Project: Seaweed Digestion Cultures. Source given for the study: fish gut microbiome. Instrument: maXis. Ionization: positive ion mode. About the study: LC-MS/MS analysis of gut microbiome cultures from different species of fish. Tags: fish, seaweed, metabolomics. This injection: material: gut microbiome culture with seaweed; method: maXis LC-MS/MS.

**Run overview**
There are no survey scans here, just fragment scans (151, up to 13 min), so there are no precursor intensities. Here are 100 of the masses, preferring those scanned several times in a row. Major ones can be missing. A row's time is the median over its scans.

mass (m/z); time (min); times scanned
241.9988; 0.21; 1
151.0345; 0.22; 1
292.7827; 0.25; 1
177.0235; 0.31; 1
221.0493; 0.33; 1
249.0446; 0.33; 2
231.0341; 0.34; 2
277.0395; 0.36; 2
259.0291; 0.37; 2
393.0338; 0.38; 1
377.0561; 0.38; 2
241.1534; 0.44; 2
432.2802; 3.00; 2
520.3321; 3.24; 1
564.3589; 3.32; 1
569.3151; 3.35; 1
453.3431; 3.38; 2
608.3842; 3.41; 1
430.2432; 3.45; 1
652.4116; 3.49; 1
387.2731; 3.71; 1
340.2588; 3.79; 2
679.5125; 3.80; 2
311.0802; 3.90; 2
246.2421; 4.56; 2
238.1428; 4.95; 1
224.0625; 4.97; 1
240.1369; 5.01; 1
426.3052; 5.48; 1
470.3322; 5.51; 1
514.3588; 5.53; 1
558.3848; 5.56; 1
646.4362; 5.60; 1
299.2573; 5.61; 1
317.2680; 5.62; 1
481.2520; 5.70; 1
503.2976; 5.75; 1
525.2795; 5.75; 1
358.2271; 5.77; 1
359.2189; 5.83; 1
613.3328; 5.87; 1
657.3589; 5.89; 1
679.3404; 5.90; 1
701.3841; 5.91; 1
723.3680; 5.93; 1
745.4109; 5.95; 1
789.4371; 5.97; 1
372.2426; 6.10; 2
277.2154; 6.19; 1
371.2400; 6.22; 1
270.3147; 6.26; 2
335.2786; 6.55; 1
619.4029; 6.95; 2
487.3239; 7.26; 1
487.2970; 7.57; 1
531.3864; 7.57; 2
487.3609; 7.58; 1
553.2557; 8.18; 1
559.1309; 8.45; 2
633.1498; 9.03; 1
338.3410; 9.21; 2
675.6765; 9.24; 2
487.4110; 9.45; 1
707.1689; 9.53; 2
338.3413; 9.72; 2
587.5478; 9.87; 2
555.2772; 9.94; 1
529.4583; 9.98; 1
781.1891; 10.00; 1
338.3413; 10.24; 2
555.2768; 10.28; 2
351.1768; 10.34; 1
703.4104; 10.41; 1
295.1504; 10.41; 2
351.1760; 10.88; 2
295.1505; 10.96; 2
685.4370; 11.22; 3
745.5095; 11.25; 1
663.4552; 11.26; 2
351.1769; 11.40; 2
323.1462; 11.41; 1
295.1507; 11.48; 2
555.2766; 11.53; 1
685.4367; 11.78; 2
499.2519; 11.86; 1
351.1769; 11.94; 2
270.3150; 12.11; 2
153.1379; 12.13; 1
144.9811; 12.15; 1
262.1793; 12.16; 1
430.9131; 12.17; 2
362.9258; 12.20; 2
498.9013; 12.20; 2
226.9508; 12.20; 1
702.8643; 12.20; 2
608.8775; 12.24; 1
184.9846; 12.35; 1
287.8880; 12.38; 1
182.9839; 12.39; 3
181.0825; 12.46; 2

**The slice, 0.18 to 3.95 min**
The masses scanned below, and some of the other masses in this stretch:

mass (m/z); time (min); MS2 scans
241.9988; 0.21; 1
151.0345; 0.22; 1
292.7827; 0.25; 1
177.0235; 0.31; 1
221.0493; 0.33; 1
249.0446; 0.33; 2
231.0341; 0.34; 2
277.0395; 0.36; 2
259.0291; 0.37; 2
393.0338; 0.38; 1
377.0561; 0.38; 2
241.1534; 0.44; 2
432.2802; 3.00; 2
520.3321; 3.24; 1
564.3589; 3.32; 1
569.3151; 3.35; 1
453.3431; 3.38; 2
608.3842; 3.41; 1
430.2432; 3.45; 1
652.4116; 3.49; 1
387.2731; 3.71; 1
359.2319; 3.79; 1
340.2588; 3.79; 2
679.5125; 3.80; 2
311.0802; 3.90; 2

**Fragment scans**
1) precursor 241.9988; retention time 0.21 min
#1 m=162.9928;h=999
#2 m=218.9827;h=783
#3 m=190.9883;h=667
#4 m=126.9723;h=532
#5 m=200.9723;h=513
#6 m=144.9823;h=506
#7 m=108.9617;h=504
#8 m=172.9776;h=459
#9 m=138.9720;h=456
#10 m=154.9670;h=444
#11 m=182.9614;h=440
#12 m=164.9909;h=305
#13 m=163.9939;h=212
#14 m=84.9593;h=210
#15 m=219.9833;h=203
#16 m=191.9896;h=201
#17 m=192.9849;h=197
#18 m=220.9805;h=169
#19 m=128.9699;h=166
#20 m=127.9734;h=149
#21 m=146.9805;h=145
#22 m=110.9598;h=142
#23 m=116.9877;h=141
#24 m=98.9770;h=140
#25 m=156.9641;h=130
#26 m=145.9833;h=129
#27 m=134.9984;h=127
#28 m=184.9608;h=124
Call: Reads as inorganic or metal-containing ion. Estimated probability 0.80.

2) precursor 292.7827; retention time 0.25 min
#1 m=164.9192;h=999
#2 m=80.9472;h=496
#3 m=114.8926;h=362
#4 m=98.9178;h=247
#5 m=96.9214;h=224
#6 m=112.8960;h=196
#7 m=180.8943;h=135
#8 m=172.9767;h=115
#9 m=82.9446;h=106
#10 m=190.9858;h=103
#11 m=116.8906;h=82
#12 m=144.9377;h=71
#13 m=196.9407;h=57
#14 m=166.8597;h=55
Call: Reads as inorganic or metal-containing ion. A better scan would help confirm this. Estimated probability 0.75.

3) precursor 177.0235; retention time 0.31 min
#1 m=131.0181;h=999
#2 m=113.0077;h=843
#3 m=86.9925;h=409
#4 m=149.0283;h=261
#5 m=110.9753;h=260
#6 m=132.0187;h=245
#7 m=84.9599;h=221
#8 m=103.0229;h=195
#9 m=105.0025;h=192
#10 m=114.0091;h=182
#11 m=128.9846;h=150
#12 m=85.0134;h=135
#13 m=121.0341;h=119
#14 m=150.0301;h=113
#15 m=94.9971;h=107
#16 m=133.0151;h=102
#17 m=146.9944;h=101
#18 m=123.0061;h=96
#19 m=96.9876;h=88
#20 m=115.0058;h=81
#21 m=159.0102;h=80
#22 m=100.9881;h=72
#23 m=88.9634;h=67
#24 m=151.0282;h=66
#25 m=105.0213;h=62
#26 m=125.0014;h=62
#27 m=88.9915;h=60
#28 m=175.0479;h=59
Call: Precursor loses CO to 149.0283, CH2O2 to 131.0181, CH2O2 + H2O to 113.0077, C2H2O3 to 103.0229.

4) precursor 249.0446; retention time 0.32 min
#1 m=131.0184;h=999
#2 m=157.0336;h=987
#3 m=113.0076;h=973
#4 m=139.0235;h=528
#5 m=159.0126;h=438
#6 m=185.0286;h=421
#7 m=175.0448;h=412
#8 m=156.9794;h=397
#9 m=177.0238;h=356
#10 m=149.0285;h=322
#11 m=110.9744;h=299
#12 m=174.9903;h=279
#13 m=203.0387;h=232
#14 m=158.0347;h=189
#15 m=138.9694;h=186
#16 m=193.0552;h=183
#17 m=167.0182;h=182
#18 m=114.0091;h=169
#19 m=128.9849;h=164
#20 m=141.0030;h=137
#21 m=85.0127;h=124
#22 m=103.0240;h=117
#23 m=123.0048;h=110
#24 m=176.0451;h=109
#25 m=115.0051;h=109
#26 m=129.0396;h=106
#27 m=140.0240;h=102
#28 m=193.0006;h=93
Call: Precursor loses CH2O2 to 203.0387, CH2O2 + H2O to 185.0286, C2H2O3 to 175.0448.

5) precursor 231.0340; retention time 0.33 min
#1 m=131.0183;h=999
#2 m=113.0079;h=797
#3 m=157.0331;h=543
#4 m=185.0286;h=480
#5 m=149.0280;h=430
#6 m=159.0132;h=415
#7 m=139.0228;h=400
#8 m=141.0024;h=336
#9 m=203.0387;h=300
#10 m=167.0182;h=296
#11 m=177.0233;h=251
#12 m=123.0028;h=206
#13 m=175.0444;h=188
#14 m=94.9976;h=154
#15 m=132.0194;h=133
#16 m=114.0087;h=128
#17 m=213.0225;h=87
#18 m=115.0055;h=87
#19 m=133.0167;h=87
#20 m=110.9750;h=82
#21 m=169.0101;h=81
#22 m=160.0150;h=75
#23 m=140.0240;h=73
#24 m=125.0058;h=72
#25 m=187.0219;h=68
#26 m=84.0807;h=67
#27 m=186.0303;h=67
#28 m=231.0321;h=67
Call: Precursor loses CO to 203.0387, CH2O2 to 185.0286, CH2O2 + H2O to 167.0182, C2H2O3 to 157.0331.

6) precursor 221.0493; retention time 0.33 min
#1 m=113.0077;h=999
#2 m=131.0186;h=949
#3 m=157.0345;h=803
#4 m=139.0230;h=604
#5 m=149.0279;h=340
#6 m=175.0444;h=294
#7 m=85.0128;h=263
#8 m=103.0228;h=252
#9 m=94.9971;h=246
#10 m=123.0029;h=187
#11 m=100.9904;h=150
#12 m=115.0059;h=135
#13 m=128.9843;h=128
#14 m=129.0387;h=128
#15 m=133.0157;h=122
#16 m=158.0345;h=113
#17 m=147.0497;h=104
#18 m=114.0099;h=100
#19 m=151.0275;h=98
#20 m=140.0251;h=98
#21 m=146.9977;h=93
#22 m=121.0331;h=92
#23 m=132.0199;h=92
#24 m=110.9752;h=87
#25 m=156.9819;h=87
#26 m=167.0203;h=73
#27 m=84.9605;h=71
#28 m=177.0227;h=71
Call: Precursor loses CH2O2 to 175.0444, CH2O2 + H2O to 157.0345, C2H2O3 to 147.0497.

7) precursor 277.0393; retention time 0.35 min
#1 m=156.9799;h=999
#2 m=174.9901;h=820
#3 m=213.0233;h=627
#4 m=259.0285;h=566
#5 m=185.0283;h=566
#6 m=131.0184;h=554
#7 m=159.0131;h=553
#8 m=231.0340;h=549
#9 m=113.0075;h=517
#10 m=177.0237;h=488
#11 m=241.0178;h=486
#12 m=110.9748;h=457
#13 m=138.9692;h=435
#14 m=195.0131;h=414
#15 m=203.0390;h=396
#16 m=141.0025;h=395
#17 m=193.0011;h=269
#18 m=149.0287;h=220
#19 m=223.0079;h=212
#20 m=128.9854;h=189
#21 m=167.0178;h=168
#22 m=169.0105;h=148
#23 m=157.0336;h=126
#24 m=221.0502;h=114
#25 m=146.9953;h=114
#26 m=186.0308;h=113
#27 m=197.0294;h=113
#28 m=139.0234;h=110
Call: Precursor loses H2O to 259.0285, 2 H2O to 241.0178, CH2O2 to 231.0340, CH2O2 + H2O to 213.0233.

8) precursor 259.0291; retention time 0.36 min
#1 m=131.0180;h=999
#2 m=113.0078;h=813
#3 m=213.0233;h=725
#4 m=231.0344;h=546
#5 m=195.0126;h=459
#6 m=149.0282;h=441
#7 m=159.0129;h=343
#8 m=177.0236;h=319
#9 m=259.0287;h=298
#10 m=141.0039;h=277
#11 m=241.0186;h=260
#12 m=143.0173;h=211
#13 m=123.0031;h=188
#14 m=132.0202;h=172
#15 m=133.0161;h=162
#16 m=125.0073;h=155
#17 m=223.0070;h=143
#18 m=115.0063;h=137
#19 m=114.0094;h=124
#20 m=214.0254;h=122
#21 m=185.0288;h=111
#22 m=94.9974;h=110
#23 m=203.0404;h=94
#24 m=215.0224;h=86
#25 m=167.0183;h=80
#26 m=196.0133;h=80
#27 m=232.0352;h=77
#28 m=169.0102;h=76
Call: Precursor loses H2O to 241.0186, CO to 231.0344, CH2O2 to 213.0233, CH2O2 + H2O to 195.0126.

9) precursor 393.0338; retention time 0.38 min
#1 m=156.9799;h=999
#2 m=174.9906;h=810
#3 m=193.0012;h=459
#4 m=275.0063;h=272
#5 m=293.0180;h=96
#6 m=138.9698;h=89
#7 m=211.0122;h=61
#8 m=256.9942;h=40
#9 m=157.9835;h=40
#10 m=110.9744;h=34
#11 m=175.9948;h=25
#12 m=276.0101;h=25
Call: Tentative formulas, best first: C12H14N2O11P+, score 0.15; C11H13N4O10S+, score 0.10.

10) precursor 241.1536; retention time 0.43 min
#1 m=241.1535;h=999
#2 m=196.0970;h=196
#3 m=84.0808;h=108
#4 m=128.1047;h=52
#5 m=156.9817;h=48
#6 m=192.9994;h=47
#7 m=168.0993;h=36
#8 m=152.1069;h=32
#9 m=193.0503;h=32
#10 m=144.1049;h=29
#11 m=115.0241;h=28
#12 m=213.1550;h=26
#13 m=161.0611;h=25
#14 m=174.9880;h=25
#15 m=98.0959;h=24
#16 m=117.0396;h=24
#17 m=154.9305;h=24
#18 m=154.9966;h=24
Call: Precursor loses C2H7N to 196.0970. Low-mass fragments fit 98.0959 C6H12N+, 84.0808 C5H10N+. Often a marker: 84.0808 (lysine or pipecolate immonium); isomers are possible.

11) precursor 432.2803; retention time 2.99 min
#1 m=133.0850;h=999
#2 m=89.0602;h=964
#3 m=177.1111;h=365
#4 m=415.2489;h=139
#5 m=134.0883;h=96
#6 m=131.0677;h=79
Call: [M+NH4]+ of C18H38O10, probably Nonaethylene glycol, OCCOCCOCCOCCOCCOCCOCCOCCOCCO. Estimated probability 0.87. Class: Organooxygen compounds.
Structure candidates for C18H38O10 [M+NH4]+, most likely first:
- Nonaethylene glycol, OCCOCCOCCOCCOCCOCCOCCOCCOCCO, p=0.87
- not listed, p=0.13
Peak formulas, by exact mass:
- 89.0602 C4H9O2+
- 133.0850 C6H13O3+
- 177.1111 C8H17O4+

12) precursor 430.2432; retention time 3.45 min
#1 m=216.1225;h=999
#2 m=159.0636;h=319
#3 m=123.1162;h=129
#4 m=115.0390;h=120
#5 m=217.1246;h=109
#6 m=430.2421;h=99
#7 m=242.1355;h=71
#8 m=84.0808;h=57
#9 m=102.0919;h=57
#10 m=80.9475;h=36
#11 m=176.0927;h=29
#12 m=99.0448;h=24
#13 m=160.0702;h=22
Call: [M+H]+ of C21H35NO8, probably COC(=O)CCC(=O)OCCN1C(C)(C)CC(OC(=O)CCC(=O)OC)CC1(C)C. Estimated probability 0.78. Class: Carboxylic acids and derivatives.
Structure candidates for C21H35NO8 [M+H]+, most likely first:
- COC(=O)CCC(=O)OCCN1C(C)(C)CC(OC(=O)CCC(=O)OC)CC1(C)C, p=0.78
- not listed, p=0.22
Peak formulas, by exact mass:
- 84.0808 C5H10N+ tetrahydropyridinium (piperidine type)
- 102.0919 C5H12NO+
- 115.0390 C5H7O3+
- 123.1162 C9H15+
- 216.1225 C10H18NO4+
- 430.2421 precursor

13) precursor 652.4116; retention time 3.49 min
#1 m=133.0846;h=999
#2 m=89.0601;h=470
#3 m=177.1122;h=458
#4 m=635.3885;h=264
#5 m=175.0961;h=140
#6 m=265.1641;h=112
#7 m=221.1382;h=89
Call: [M+NH4]+ of C28H58O15, probably HO-PEG14-OH, OCCOCCOCCOCCOCCOCCOCCOCCOCCOCCOCCOCCOCCOCCO. Estimated probability 0.85.
Structure candidates for C28H58O15 [M+NH4]+, most likely first:
- HO-PEG14-OH, OCCOCCOCCOCCOCCOCCOCCOCCOCCOCCOCCOCCOCCOCCO, p=0.85
- not listed, p=0.15
Peak formulas, by exact mass:
- 89.0601 C4H9O2+
- 175.0961 C8H15O4+
- 177.1122 C8H17O4+
- 221.1382 C10H21O5+
- 265.1641 C12H25O6+
- 635.3885 C28H59O15+ (NH3 lost)

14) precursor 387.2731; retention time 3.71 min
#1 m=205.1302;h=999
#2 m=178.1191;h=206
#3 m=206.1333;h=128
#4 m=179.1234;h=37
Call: Composition C20H36N4NaO2+; not identified further. Estimated probability 0.98.
Peak formulas, by exact mass:
- 205.1302 C10H18N2NaO+ (C10H18N2O lost)

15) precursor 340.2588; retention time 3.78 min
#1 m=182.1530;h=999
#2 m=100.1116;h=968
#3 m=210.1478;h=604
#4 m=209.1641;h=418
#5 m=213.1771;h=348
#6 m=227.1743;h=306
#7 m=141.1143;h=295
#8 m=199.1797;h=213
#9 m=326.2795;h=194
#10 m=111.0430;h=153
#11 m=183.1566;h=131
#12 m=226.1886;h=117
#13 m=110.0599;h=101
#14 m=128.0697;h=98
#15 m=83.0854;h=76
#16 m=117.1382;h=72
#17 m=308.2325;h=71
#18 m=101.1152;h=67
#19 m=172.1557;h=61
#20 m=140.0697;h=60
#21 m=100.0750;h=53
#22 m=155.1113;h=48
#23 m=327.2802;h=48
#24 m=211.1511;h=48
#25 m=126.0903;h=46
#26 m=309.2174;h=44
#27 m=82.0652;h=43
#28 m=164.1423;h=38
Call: Tentative composition C18H34N3O3+. Estimated probability 0.61.
Structure candidates for C18H33N3O3 [M+H]+, most likely first:
- O=C1CCCCCNC(=O)CCCCC(=O)NCCCCCCN1 (in silico), p=0.23
- not listed, p=0.77
Peak formulas, by exact mass:
- 82.0652 C5H8N+
- 83.0854 C6H11+
- 100.0750 C5H10NO+
- 100.1116 C6H14N+
- 110.0599 C6H8NO+
- 117.1382 C6H17N2+
- 126.0903 C7H12NO+
- 128.0697 C6H10NO2+
- 140.0697 C7H10NO2+
- 182.1530 C11H20NO+ (C7H14N2O2 lost)
- 199.1797 C11H23N2O+ (C7H11NO2 lost)
- 209.1641 C12H21N2O+ (C6H13NO2 lost)
- 210.1478 C12H20NO2+ (C6H14N2O lost)
- 227.1743 C12H23N2O2+ (C6H11NO lost)
- 308.2325 C17H30N3O2+ (CH4O lost)
- 309.2174 C17H29N2O3+ (CH5N lost)

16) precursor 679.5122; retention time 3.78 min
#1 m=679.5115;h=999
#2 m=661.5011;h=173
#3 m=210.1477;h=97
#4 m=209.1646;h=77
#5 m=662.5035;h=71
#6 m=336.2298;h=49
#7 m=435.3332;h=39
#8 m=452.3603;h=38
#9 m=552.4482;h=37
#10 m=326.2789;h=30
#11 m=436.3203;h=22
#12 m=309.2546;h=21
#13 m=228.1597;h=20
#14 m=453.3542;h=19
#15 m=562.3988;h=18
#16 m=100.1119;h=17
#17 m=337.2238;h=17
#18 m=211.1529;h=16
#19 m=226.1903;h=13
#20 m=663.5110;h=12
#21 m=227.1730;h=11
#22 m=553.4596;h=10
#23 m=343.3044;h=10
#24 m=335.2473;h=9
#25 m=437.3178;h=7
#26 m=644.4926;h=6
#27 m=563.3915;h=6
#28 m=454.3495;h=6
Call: [M+H]+ of C36H66N6O6; best candidate, uncertain: O=C1CCCCC(=O)NCCCCCCNC(=O)CCCCC(=O)NCCCCCCNC(=O)CCCCC(=O)NCCCCCCN1. Estimated probability 0.60.
Structure candidates for C36H66N6O6 [M+H]+, most likely first:
- O=C1CCCCC(=O)NCCCCCCNC(=O)CCCCC(=O)NCCCCCCNC(=O)CCCCC(=O)NCCCCCCN1, p=0.60
- not listed, p=0.40
Peak formulas, by exact mass:
- 100.1119 C6H14N+
- 209.1646 C12H21N2O+
- 228.1597 C12H22NO3+
- 309.2546 C18H33N2O2+
- 326.2789 C18H36N3O2+
- 336.2298 C18H30N3O3+
- 337.2238 C17H29N4O3+
- 343.3044 C18H39N4O2+
- 436.3203 C24H42N3O4+
- 452.3603 C24H46N5O3+
- 453.3542 C23H45N6O3+
- 552.4482 C30H58N5O4+ (C6H9NO2 lost)
- 562.3988 C30H52N5O5+ (C6H15NO lost)
- 661.5011 C36H65N6O5+ (H2O lost)
- 679.5115 precursor

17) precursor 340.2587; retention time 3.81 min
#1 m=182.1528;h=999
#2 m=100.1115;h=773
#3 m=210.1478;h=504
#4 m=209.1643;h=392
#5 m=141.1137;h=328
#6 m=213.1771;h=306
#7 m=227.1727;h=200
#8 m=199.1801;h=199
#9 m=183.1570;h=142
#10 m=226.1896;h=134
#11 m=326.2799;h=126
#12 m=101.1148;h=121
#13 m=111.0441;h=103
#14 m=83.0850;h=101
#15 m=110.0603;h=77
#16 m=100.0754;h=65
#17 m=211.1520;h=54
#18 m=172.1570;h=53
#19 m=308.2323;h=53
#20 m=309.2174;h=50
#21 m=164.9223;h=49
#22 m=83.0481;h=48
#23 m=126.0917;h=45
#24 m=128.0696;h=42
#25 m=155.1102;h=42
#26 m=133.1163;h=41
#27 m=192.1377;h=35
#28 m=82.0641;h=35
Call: Tentative composition C18H34N3O3+. Estimated probability 0.61.
Structure candidates for C18H33N3O3 [M+H]+, most likely first:
- O=C1CCCCCNC(=O)CCCCC(=O)NCCCCCCN1 (in silico), p=0.23
- not listed, p=0.77
Peak formulas, by exact mass:
- 83.0850 C6H11+
- 100.0754 C5H10NO+
- 100.1115 C6H14N+
- 110.0603 C6H8NO+
- 111.0441 C6H7O2+
- 126.0917 C7H12NO+
- 128.0696 C6H10NO2+
- 182.1528 C11H20NO+ (C7H14N2O2 lost)
- 199.1801 C11H23N2O+ (C7H11NO2 lost)
- 209.1643 C12H21N2O+ (C6H13NO2 lost)
- 210.1478 C12H20NO2+ (C6H14N2O lost)
- 308.2323 C17H30N3O2+ (CH4O lost)
- 309.2174 C17H29N2O3+ (CH5N lost)

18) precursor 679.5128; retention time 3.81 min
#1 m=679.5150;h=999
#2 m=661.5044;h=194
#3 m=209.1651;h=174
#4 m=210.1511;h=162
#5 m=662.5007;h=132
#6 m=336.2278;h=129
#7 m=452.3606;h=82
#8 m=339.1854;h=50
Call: [M+H]+ of C36H66N6O6; best candidate, uncertain: O=C1CCCCC(=O)NCCCCCCNC(=O)CCCCC(=O)NCCCCCCNC(=O)CCCCC(=O)NCCCCCCN1. A better scan would help confirm this. Estimated probability 0.54.
Structure candidates for C36H66N6O6 [M+H]+, most likely first:
- O=C1CCCCC(=O)NCCCCCCNC(=O)CCCCC(=O)NCCCCCCNC(=O)CCCCC(=O)NCCCCCCN1, p=0.54
- not listed, p=0.46
Peak formulas, by exact mass:
- 209.1651 C12H21N2O+
- 210.1511 C12H20NO2+
- 452.3606 C24H46N5O3+
- 661.5044 C36H65N6O5+ (H2O lost)
- 679.5150 precursor

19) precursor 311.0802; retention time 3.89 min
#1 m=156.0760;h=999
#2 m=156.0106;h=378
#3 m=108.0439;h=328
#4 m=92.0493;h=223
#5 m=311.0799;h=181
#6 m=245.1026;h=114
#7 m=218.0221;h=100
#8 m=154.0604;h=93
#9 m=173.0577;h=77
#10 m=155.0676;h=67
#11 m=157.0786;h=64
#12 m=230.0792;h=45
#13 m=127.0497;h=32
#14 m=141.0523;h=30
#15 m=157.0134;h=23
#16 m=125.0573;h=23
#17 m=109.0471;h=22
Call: [M+H]+ of C12H14N4O4S, probably Sulfadimethoxine, COc1cc(NS(=O)(=O)c2ccc(N)cc2)nc(OC)n1. Estimated probability 0.79. Class: Benzene and substituted derivatives.
Structure candidates for C12H14N4O4S [M+H]+, most likely first:
- Sulfadimethoxine, COc1cc(NS(=O)(=O)c2ccc(N)cc2)nc(OC)n1, p=0.79
- sulphamoprine, COc1cc(OC)nc(NS(=O)(=O)c2ccc(N)cc2)n1, p=0.09
- Sulfadoxine, COc1ncnc(NS(=O)(=O)c2ccc(N)cc2)c1OC, p=0.05
- not listed, p=0.07
Peak formulas, by exact mass:
- 92.0493 C6H6N+
- 108.0439 C6H6NO+
- 154.0604 C6H8N3O2+ (C6H7NO2S lost)
- 156.0760 C6H10N3O2+ (C6H5NO2S lost)
- 173.0577 C6H9N2O4+ (C6H6N2S lost)
- 245.1026 C12H13N4O2+ (H2O2S lost)
- 311.0799 precursor

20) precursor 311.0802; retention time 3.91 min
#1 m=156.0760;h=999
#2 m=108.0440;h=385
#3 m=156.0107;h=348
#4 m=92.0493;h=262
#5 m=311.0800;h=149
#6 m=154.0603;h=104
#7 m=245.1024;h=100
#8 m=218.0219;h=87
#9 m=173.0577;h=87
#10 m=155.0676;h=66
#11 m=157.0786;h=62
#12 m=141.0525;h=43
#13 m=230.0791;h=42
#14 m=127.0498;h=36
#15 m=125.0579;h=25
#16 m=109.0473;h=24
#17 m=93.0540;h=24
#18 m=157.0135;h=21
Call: [M+H]+ of C12H14N4O4S, probably Sulfadimethoxine, COc1cc(NS(=O)(=O)c2ccc(N)cc2)nc(OC)n1. Estimated probability 0.79.
Structure candidates for C12H14N4O4S [M+H]+, most likely first:
- Sulfadimethoxine, COc1cc(NS(=O)(=O)c2ccc(N)cc2)nc(OC)n1, p=0.79
- sulphamoprine, COc1cc(OC)nc(NS(=O)(=O)c2ccc(N)cc2)n1, p=0.09
- Sulfadoxine, COc1ncnc(NS(=O)(=O)c2ccc(N)cc2)c1OC, p=0.05
- not listed, p=0.07
Peak formulas, by exact mass:
- 92.0493 C6H6N+
- 108.0440 C6H6NO+
- 154.0603 C6H8N3O2+ (C6H7NO2S lost)
- 156.0107 C6H6NO2S+ (C6H9N3O2 lost)
- 156.0760 C6H10N3O2+ (C6H5NO2S lost)
- 173.0577 C6H9N2O4+ (C6H6N2S lost)
- 245.1024 C12H13N4O2+ (H2O2S lost)
- 311.0800 precursor

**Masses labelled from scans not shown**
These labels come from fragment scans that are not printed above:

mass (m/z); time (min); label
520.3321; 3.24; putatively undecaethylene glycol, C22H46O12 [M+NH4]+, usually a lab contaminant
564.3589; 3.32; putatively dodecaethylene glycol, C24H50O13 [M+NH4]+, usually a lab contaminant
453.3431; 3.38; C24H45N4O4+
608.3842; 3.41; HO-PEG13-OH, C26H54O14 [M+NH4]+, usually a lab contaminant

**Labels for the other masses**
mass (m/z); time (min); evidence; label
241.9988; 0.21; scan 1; probably an inorganic or metal-containing ion
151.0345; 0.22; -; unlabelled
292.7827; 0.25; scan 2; probably an inorganic or metal-containing ion
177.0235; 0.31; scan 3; unlabelled
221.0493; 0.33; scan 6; unlabelled
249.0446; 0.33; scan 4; unlabelled
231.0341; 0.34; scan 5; unlabelled
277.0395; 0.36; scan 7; unlabelled
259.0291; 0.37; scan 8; unlabelled
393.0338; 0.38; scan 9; unlabelled
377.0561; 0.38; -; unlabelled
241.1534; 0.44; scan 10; unlabelled
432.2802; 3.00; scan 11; likely Nonaethylene glycol, C18H38O10 [M+NH4]+, usually a lab contaminant
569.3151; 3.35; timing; probably [M+Na]+ of the molecule that gives 564.3589 (putatively dodecaethylene glycol), usually a lab contaminant
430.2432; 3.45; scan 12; likely COC(=O)CCC(=O)OCCN1C(C)(C)CC(OC(=O)CCC(=O)OC)CC1(C)C, C21H35NO8 [M+H]+, usually a lab contaminant
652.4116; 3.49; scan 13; likely HO-PEG14-OH, C28H58O15 [M+NH4]+, usually a lab contaminant
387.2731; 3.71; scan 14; C20H36N4NaO2+
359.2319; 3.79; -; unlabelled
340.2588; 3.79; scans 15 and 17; tentatively C18H34N3O3+
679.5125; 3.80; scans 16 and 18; tentatively O=C1CCCCC(=O)NCCCCCCNC(=O)CCCCC(=O)NCCCCCCNC(=O)CCCCC(=O)NCCCCCCN1, C36H66N6O6 [M+H]+, usually a lab contaminant
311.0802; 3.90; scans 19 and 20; likely Sulfadimethoxine, C12H14N4O4S [M+H]+, often an added standard

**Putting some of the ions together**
- At 3.32 min, 2 masses probably come from one molecule, putatively dodecaethylene glycol (C24H50O13), usually a lab contaminant: 564.3589 [M+NH4]+ and 569.3151 [M+Na]+.